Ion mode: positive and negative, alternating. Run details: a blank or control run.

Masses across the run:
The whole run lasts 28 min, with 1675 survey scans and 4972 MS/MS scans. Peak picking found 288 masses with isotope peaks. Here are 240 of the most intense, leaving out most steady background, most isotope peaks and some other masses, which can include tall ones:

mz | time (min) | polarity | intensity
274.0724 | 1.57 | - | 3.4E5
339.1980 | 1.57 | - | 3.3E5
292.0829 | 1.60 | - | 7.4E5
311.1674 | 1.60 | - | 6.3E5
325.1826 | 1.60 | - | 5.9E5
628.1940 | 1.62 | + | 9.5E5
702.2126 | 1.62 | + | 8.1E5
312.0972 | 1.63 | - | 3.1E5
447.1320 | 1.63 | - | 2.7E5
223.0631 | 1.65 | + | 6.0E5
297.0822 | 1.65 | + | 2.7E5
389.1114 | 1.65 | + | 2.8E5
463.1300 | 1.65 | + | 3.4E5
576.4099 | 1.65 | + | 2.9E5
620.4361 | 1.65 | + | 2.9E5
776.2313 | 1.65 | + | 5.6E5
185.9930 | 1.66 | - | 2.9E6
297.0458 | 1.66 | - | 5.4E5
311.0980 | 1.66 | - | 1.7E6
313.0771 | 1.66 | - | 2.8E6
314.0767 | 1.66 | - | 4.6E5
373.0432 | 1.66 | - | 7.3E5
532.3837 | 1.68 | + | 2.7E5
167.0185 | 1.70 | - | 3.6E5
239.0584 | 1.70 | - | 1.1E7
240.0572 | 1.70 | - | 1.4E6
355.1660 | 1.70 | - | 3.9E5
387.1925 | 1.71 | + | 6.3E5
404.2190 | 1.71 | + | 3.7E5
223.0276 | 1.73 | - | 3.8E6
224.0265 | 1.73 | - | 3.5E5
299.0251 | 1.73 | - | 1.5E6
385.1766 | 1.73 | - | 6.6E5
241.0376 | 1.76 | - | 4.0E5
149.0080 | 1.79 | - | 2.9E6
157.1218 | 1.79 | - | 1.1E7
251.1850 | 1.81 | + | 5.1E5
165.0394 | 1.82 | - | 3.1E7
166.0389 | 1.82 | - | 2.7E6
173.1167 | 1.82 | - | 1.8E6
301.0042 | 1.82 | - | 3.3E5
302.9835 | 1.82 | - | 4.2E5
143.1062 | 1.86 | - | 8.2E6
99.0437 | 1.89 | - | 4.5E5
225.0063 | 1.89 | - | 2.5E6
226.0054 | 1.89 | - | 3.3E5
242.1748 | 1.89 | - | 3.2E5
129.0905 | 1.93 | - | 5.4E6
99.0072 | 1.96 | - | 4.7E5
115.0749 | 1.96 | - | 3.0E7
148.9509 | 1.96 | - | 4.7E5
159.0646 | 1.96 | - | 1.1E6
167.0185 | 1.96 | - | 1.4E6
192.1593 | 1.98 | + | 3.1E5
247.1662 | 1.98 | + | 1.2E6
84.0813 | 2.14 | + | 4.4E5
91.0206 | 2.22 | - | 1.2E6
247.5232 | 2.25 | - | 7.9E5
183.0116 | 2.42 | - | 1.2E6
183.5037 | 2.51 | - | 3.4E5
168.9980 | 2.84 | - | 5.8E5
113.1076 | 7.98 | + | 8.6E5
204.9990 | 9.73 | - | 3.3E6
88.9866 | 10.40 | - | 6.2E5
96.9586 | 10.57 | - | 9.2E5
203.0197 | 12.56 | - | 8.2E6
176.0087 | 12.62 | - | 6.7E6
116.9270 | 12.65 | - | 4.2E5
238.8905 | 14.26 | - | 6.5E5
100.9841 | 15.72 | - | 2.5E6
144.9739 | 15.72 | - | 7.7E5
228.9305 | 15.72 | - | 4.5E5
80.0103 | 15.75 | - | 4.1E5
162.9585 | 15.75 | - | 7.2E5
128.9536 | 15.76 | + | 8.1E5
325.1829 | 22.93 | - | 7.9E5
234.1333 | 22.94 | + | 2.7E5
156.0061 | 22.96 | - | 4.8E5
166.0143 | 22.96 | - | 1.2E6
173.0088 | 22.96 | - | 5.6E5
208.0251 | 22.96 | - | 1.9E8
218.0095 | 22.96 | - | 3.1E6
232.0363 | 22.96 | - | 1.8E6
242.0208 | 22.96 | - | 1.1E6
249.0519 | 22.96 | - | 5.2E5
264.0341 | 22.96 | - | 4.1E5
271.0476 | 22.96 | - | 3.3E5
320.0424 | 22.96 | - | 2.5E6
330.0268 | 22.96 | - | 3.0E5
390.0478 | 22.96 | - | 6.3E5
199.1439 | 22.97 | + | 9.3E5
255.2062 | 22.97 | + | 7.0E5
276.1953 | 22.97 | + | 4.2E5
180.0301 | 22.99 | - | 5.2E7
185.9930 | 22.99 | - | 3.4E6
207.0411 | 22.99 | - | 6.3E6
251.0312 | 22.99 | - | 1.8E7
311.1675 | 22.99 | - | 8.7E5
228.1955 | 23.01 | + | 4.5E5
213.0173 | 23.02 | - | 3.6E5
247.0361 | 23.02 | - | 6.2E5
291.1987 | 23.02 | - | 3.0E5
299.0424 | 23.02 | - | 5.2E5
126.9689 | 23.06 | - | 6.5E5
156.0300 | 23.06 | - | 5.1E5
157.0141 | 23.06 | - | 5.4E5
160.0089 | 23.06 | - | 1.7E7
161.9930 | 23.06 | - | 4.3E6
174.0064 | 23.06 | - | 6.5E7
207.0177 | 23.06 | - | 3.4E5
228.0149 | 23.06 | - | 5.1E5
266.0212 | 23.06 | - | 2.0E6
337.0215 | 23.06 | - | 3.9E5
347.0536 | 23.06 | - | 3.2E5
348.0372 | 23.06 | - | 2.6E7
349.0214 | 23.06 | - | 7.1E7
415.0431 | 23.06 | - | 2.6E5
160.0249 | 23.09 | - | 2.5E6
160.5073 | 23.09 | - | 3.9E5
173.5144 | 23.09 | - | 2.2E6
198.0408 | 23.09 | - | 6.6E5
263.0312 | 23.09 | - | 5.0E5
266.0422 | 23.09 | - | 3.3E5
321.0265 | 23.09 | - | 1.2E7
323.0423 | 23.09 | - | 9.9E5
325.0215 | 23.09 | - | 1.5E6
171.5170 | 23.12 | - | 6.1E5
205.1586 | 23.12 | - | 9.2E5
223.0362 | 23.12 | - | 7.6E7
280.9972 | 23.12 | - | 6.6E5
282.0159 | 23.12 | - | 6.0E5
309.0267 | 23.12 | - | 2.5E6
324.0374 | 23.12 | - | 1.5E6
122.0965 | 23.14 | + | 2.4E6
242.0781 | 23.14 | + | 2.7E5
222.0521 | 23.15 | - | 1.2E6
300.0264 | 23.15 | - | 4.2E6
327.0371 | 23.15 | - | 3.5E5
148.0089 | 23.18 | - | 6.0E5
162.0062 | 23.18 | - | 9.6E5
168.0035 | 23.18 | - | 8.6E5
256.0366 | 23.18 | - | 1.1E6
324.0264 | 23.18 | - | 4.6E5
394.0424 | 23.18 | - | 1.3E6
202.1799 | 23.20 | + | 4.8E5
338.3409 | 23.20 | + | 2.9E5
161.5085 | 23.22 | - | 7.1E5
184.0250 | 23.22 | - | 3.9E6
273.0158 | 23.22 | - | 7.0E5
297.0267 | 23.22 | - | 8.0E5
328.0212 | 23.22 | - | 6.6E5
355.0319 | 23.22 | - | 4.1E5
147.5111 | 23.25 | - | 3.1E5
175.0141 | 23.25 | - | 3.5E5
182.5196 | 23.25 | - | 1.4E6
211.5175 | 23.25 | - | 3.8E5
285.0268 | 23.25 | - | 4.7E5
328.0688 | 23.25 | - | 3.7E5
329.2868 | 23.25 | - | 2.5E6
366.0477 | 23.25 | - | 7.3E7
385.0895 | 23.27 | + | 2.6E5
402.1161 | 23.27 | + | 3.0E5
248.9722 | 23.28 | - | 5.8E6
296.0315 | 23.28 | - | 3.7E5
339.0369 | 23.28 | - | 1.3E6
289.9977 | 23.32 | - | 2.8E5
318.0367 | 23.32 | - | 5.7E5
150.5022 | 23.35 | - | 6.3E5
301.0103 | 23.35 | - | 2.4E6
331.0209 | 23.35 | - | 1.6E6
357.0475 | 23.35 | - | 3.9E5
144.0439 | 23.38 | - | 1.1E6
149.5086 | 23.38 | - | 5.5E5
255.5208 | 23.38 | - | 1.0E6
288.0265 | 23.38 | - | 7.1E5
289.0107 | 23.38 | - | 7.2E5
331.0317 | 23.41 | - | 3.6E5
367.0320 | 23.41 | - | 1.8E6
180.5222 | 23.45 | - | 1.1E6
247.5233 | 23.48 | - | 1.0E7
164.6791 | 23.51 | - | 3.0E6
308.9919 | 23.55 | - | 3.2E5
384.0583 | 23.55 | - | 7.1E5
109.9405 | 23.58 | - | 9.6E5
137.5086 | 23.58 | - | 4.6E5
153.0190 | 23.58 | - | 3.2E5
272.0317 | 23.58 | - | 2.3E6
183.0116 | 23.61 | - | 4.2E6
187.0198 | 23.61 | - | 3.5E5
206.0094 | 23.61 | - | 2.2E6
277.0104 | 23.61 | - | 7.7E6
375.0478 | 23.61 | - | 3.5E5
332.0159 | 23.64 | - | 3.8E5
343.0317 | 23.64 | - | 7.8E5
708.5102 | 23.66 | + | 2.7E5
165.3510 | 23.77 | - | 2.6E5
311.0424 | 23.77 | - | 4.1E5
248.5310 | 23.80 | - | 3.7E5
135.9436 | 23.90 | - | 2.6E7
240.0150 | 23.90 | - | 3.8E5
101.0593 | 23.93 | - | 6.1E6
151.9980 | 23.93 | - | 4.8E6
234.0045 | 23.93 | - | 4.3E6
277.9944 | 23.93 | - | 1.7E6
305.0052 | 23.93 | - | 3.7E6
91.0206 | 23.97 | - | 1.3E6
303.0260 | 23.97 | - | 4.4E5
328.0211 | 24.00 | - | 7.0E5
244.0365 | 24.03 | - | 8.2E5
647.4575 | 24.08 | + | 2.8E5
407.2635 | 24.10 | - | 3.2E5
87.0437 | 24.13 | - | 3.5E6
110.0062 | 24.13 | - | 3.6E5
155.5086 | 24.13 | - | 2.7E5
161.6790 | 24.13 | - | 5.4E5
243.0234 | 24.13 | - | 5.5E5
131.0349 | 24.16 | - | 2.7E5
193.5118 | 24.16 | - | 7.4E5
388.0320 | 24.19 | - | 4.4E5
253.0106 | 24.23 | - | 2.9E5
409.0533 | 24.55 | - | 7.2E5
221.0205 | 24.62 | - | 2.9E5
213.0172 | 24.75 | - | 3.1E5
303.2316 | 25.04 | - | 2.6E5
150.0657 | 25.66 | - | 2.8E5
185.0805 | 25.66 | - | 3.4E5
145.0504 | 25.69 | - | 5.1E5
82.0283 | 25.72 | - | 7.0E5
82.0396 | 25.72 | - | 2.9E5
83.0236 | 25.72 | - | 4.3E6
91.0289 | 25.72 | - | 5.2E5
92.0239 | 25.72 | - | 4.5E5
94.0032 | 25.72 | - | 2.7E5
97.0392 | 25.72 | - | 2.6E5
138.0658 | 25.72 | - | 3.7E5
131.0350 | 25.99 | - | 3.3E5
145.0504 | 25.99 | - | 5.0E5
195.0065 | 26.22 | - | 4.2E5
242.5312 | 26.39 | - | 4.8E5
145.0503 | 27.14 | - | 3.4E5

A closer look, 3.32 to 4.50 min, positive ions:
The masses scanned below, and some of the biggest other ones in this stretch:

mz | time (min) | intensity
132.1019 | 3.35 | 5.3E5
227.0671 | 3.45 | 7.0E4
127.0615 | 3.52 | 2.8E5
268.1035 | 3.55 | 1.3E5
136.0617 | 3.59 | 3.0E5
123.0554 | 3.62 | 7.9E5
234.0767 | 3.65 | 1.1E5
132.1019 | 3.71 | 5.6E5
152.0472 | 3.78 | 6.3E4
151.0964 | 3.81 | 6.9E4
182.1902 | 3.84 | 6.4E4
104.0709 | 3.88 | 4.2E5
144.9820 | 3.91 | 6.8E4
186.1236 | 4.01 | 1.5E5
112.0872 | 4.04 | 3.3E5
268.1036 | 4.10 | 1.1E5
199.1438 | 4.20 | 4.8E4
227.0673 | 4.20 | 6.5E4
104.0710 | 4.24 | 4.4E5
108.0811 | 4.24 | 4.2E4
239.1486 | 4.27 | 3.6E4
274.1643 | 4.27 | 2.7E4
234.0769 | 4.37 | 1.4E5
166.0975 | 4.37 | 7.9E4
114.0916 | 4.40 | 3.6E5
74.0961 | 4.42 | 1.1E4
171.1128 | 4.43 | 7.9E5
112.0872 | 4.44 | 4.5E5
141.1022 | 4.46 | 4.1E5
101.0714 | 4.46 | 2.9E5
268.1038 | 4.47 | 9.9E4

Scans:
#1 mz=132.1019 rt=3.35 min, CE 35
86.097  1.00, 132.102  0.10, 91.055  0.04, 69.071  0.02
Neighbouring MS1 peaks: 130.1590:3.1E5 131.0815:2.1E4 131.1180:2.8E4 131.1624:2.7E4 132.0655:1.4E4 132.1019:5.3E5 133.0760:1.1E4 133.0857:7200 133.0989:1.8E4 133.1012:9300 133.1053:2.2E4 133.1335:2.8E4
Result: Neutral losses: CH2O2 to 86.097. Tentatively Isoleucine, CCC(C)C(N)C(=O)O or a related isomer (C6H13NO2, [M+H]+).
Candidates for C6H13NO2 [M+H]+, with the chance of each: 0.26 Isoleucine, CCC(C)C(N)C(=O)O; 0.09 Leucine, CC(C)CC(N)C(=O)O; 0.03 Norleucine, CCCCC(N)C(=O)O; 0.62 none of these

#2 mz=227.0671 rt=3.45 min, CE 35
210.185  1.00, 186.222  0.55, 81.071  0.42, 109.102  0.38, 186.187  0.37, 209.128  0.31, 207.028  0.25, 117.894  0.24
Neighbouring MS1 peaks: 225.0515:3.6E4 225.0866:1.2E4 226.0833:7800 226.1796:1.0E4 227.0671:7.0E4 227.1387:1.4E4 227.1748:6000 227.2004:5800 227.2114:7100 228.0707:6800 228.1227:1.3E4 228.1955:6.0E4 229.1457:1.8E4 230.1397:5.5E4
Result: Small ions: 81.071 C6H9+.

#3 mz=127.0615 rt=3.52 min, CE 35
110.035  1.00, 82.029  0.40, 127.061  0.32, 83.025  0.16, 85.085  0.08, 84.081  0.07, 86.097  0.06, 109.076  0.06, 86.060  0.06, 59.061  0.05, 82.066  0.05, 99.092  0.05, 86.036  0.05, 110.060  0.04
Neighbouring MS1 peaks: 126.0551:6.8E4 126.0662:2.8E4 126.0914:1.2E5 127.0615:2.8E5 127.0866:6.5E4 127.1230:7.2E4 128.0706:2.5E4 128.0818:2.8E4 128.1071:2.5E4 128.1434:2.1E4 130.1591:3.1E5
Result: Fragment formulas: 110.035 C4H4N3O+, 83.025 C3H3N2O+. Ion C4H7N4O+, likely [M+H]+ of C4H6N4O; structure open.
Candidates for C4H6N4O [M+H]+, with the chance of each: 0.18 5-Aminoimidazole-4-carboxamide, NC(=O)c1nc[nH]c1N; 0.82 none of these

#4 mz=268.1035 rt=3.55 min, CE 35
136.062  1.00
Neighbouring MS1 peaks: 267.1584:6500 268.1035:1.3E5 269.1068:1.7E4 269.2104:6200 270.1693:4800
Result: Neutral losses: C5H8O4 to 136.062. Tentative formulas, best first: C9H18NO8+, score 0.56.

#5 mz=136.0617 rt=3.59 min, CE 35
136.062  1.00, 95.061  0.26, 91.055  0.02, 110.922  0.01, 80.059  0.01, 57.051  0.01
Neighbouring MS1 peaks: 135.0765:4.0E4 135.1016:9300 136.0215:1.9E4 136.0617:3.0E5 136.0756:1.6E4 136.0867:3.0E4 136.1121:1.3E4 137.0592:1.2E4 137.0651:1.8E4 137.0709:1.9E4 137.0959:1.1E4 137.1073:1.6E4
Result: The ion is C5H6N5+. This scan alone may not settle the call.

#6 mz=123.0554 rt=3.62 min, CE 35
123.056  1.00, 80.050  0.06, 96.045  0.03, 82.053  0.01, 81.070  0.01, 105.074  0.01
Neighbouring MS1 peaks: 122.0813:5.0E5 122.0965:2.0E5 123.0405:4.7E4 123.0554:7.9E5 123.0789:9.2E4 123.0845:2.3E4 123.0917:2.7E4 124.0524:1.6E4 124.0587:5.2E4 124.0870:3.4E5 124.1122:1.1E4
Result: Fragment formulas: 96.045 C5H6NO+, 80.050 C5H6N+. Ion C6H7N2O+, likely [M+H]+ of C6H6N2O; structure open.

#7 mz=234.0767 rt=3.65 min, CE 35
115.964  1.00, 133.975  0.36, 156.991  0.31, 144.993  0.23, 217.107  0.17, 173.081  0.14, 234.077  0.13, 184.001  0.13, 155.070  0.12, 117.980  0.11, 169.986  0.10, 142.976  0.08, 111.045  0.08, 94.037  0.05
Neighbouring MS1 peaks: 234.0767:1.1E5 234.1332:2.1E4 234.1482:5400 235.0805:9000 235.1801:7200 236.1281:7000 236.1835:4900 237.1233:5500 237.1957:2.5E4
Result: The ion is C7H17NNaO4S+. Another ion of the same compound would help confirm this. Much of the strong signal is not assigned to this ion.

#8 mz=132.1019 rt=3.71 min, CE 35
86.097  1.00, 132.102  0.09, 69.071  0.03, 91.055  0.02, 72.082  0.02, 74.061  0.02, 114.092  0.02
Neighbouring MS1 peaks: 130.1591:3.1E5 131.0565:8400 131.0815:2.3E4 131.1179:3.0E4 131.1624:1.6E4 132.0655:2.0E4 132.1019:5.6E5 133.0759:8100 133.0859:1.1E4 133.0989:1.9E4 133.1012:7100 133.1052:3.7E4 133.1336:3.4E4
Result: Neutral losses: CH2O2 to 86.097. Tentatively Isoleucine, CCC(C)C(N)C(=O)O or a related isomer (C6H13NO2, [M+H]+).
Candidates for C6H13NO2 [M+H]+, with the chance of each: 0.26 Isoleucine, CCC(C)C(N)C(=O)O; 0.09 Leucine, CC(C)CC(N)C(=O)O; 0.03 Norleucine, CCCCC(N)C(=O)O; 0.62 none of these

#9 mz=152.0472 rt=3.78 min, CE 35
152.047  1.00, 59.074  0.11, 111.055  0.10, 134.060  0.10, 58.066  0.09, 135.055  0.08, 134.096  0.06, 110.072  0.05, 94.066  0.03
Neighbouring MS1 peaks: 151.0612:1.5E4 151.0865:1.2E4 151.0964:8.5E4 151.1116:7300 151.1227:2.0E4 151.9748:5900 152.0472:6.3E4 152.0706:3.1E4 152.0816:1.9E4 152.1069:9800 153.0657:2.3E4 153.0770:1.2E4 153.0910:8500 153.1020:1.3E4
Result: Tentative composition C6H11KNO+. Another ion of the same compound would help confirm this. The spectrum may be mixed.

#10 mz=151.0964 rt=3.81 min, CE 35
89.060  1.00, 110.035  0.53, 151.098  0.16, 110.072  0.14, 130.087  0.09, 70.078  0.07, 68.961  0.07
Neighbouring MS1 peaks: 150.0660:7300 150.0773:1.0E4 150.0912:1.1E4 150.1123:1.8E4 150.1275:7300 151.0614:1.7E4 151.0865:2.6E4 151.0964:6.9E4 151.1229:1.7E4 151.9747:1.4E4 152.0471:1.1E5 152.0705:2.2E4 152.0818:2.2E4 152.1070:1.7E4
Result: Ion C6H15O4+, likely [M+H]+ of C6H14O4; structure open.
Candidates for C6H14O4 [M+H]+, with the chance of each: 0.49 Triethylene glycol, OCCOCCOCCO; 0.51 none of these

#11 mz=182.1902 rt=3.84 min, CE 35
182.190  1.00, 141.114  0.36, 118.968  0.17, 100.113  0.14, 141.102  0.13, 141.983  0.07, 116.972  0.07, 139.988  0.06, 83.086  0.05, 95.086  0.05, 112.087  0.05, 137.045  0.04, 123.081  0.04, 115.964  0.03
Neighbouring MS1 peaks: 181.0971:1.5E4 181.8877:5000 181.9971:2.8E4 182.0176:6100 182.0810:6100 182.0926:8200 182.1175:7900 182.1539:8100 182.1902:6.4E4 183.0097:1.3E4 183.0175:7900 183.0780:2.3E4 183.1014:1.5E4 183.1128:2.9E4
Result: Fragments: 100.113 C6H14N+, 95.086 C7H11+, 83.086 C6H11+. Tentative composition C12H24N+. The spectrum may be mixed.

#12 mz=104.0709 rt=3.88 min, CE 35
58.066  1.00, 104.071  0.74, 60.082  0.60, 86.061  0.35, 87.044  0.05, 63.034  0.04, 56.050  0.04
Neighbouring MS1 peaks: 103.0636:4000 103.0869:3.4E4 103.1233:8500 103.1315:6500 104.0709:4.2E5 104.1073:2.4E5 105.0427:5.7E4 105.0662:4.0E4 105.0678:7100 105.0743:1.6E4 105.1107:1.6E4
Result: Fragment formulas: 60.082 C3H10N+, 58.066 C3H8N+. The ion is C4H10NO2+.

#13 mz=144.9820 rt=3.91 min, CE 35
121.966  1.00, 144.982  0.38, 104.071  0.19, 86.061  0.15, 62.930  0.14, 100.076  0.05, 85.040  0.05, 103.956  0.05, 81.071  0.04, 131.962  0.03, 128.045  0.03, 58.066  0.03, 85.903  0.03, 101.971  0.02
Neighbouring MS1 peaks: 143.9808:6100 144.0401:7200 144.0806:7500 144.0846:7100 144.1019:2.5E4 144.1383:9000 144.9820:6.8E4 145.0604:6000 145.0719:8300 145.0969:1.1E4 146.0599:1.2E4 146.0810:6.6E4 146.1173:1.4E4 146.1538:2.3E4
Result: Unassigned.

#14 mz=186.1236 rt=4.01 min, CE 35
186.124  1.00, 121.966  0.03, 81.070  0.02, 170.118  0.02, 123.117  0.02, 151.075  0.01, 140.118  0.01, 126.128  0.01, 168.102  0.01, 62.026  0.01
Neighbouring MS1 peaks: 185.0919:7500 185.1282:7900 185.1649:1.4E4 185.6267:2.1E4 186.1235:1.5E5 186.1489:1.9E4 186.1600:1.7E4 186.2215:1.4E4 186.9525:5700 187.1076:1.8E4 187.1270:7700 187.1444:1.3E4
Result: Neutral losses: CH2O2 to 140.118. Small ions: 123.117 C9H15+, 81.070 C6H9+.

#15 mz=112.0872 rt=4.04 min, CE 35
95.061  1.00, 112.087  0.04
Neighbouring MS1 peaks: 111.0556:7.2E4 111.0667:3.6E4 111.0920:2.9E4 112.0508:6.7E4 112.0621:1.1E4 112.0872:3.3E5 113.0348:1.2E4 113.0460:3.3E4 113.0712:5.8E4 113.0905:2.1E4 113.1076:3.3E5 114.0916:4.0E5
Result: The ion is C5H10N3+. Another ion of the same compound would help confirm this.

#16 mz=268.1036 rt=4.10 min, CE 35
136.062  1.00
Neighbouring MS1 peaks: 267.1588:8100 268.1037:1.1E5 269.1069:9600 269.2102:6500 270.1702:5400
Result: Neutral losses: C5H8O4 to 136.062. Tentative formulas, best first: C9H18NO8+, score 0.65.

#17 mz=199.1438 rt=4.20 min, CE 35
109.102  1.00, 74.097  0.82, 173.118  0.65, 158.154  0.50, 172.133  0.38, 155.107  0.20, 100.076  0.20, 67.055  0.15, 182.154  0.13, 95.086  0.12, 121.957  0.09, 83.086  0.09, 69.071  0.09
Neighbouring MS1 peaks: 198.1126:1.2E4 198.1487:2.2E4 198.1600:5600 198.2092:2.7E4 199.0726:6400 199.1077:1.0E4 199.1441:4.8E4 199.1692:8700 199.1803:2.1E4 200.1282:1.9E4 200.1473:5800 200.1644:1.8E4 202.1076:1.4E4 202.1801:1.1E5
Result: Assigned product ions: 172.133 C9H18NO2+, 155.107 C9H15O2+, 109.102 C8H13+, 100.076 C5H10NO+, 74.097 C4H12N+, 67.055 C5H7+. The ion is C10H19N2O2+.

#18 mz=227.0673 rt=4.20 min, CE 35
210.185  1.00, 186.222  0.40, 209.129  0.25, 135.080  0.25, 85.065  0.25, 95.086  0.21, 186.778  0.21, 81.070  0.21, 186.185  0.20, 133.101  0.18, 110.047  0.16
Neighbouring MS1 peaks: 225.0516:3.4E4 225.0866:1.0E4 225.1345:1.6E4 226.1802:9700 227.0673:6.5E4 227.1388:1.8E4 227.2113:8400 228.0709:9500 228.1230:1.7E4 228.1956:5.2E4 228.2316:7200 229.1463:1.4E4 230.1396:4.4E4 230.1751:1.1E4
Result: Small ions: 81.070 C6H9+.

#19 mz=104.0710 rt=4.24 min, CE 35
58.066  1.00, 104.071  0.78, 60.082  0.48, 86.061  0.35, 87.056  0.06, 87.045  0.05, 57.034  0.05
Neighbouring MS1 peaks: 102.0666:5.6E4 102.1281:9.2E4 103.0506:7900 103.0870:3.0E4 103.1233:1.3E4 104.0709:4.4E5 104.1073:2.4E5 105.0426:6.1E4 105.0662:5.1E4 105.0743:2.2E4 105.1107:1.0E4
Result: Peaks explained: 87.045 C4H7O2+, 86.061 C4H8NO+, 60.082 C3H10N+, 58.066 C3H8N+, 57.034 C3H5O+. The ion is C4H10NO2+.

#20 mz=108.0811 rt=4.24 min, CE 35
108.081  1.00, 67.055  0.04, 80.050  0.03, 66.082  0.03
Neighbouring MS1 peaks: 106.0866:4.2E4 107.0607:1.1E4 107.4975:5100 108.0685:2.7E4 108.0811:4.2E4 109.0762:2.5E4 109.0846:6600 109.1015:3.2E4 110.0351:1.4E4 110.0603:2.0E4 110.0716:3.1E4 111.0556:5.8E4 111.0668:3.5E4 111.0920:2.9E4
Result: The ion is C7H10N+.

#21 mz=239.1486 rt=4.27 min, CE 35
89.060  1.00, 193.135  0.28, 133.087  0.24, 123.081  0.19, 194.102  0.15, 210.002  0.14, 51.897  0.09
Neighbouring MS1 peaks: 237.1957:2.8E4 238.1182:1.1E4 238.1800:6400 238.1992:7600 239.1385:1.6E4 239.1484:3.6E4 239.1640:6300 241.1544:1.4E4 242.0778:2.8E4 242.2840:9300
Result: Ion C10H23O6+, likely [M+H]+ of C10H22O6; structure open.

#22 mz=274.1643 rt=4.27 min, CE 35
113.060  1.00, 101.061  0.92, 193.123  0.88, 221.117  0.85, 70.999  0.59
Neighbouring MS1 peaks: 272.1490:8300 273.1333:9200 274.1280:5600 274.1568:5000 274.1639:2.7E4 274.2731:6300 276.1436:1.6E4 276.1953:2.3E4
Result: Assigned ions: 221.117 C13H17O3+, 193.123 C12H17O2+, 113.060 C6H9O2+, 101.061 C5H9O2+. Ion C13H24NO5+, likely [M+NH4]+ of C13H20O5; structure open.

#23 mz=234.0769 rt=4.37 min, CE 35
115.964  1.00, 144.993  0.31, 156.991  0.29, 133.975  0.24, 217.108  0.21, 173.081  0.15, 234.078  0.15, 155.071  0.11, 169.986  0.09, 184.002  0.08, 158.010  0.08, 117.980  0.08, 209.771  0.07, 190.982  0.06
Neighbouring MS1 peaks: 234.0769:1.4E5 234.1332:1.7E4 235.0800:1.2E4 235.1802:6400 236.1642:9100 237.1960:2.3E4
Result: Tentative composition C7H17NNaO4S+. Another ion of the same compound would help confirm this. Much of the strong signal is not assigned to this ion.

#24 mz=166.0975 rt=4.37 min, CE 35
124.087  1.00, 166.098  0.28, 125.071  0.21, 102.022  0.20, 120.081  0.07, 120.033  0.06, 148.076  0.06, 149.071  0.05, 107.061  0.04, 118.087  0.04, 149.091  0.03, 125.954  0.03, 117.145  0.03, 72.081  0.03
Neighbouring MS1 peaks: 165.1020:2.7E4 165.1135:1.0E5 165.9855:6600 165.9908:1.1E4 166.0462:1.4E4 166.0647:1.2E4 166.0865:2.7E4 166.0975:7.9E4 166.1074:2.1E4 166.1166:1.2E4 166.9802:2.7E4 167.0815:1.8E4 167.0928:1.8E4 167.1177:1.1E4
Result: Neutral losses: C2H2O to 124.087. Ion C8H12N3O+, likely [M+H]+ of C8H11N3O; structure open. The spectrum may be mixed.

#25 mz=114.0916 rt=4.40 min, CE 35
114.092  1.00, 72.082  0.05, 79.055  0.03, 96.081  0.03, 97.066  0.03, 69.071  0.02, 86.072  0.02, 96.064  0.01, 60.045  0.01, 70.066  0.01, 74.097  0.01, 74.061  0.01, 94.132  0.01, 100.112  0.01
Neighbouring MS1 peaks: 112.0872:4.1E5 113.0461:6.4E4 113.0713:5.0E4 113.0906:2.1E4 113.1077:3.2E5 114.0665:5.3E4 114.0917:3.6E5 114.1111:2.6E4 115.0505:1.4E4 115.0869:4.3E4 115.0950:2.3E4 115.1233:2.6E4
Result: The ion is C6H12NO+.

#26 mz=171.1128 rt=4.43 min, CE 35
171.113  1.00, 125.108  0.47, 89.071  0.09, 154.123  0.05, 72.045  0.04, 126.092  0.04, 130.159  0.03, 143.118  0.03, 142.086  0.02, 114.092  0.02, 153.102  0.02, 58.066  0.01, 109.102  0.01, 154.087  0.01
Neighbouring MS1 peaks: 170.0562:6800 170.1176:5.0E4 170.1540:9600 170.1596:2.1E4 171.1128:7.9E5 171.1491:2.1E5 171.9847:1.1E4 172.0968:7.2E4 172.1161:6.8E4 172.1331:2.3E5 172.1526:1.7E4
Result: The ion is C8H15N2O2+.

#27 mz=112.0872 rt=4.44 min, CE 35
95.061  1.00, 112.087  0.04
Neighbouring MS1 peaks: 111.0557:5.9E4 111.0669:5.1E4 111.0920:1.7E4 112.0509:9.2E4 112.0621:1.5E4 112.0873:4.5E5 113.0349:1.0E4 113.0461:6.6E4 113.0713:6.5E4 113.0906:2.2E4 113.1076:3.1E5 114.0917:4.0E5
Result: The ion is C5H10N3+. Another ion of the same compound would help confirm this.

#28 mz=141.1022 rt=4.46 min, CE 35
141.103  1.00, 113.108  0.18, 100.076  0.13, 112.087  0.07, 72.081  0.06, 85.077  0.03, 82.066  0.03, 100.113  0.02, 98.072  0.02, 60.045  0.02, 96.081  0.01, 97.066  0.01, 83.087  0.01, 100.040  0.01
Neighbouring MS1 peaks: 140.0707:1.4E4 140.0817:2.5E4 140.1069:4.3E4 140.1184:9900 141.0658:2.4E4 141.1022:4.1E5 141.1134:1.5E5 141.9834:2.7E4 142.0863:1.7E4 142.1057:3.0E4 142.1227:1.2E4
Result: The ion is C7H13N2O+.

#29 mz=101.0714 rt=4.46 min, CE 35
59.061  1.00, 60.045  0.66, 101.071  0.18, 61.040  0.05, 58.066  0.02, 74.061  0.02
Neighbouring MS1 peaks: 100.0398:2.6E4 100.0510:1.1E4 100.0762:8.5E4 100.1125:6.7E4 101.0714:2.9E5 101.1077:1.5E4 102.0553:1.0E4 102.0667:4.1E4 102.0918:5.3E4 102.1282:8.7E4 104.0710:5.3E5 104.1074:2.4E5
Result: The ion is C4H9N2O+.

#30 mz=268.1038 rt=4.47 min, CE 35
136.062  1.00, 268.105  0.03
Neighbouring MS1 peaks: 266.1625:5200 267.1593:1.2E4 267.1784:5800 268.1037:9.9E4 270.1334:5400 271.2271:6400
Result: Neutral losses: C5H8O4 to 136.062. Tentative composition C10H14N5O4+.
Candidates for C10H13N5O4 [M+H]+, with the chance of each: 0.34 Adenosine, Nc1ncnc2c1ncn2C1OC(CO)C(O)C1O; 0.66 none of these

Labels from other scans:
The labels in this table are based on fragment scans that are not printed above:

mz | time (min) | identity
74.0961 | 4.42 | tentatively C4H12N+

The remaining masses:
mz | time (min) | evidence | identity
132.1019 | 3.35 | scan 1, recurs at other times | tentatively Isoleucine or an isomer, C6H13NO2 [M+H]+ (perhaps background, or a peak's tail)
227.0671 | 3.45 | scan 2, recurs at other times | unlabelled (perhaps background, or a peak's tail)
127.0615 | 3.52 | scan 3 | probably C4H6N4O [M+H]+
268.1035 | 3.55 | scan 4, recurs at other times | unlabelled (perhaps background, or a peak's tail)
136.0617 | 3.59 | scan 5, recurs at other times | probably C5H6N5+ (perhaps background, or a peak's tail)
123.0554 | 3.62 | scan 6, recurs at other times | probably C6H6N2O [M+H]+ (perhaps background, or a peak's tail)
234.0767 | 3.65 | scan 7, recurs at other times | probably C7H17NNaO4S+ (the spectrum may be mixed) (perhaps background, or a peak's tail)
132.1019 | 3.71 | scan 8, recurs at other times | tentatively Isoleucine or an isomer, C6H13NO2 [M+H]+ (perhaps background, or a peak's tail)
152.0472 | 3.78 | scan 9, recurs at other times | tentatively C6H11KNO+ (the spectrum may be mixed) (perhaps background, or a peak's tail)
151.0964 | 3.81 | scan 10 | probably C6H14O4 [M+H]+
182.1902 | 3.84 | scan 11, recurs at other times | tentatively C12H24N+ (the spectrum may be mixed) (perhaps background, or a peak's tail)
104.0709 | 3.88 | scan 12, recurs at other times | C4H10NO2+ (perhaps background, or a peak's tail)
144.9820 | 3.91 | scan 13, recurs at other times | unlabelled (perhaps background, or a peak's tail)
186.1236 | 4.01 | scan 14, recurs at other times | unlabelled (perhaps background, or a peak's tail)
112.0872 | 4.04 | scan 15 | probably C5H10N3+
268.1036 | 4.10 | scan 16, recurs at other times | unlabelled (perhaps background, or a peak's tail)
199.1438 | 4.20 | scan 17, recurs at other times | C10H19N2O2+ (perhaps background, or a peak's tail)
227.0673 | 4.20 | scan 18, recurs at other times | unlabelled (perhaps background, or a peak's tail)
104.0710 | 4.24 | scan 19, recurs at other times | C4H10NO2+ (perhaps background, or a peak's tail)
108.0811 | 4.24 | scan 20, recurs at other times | C7H10N+ (perhaps background, or a peak's tail)
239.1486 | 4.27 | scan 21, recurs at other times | probably C10H22O6 [M+H]+ (perhaps background, or a peak's tail)
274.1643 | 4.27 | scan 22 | probably C13H20O5 [M+NH4]+
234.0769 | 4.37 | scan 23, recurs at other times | tentatively C7H17NNaO4S+ (the spectrum may be mixed) (perhaps background, or a peak's tail)
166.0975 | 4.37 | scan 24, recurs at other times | probably C8H11N3O [M+H]+ (the spectrum may be mixed) (perhaps background, or a peak's tail)
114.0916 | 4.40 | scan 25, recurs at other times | C6H12NO+ (perhaps background, or a peak's tail)
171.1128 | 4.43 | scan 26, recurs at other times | C8H15N2O2+ (perhaps background, or a peak's tail)
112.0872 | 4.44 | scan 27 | probably C5H10N3+
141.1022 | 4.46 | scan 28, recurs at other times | C7H13N2O+ (perhaps background, or a peak's tail)
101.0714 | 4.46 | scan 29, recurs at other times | C4H9N2O+ (perhaps background, or a peak's tail)
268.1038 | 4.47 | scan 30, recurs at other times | tentatively C10H14N5O4+ (perhaps background, or a peak's tail)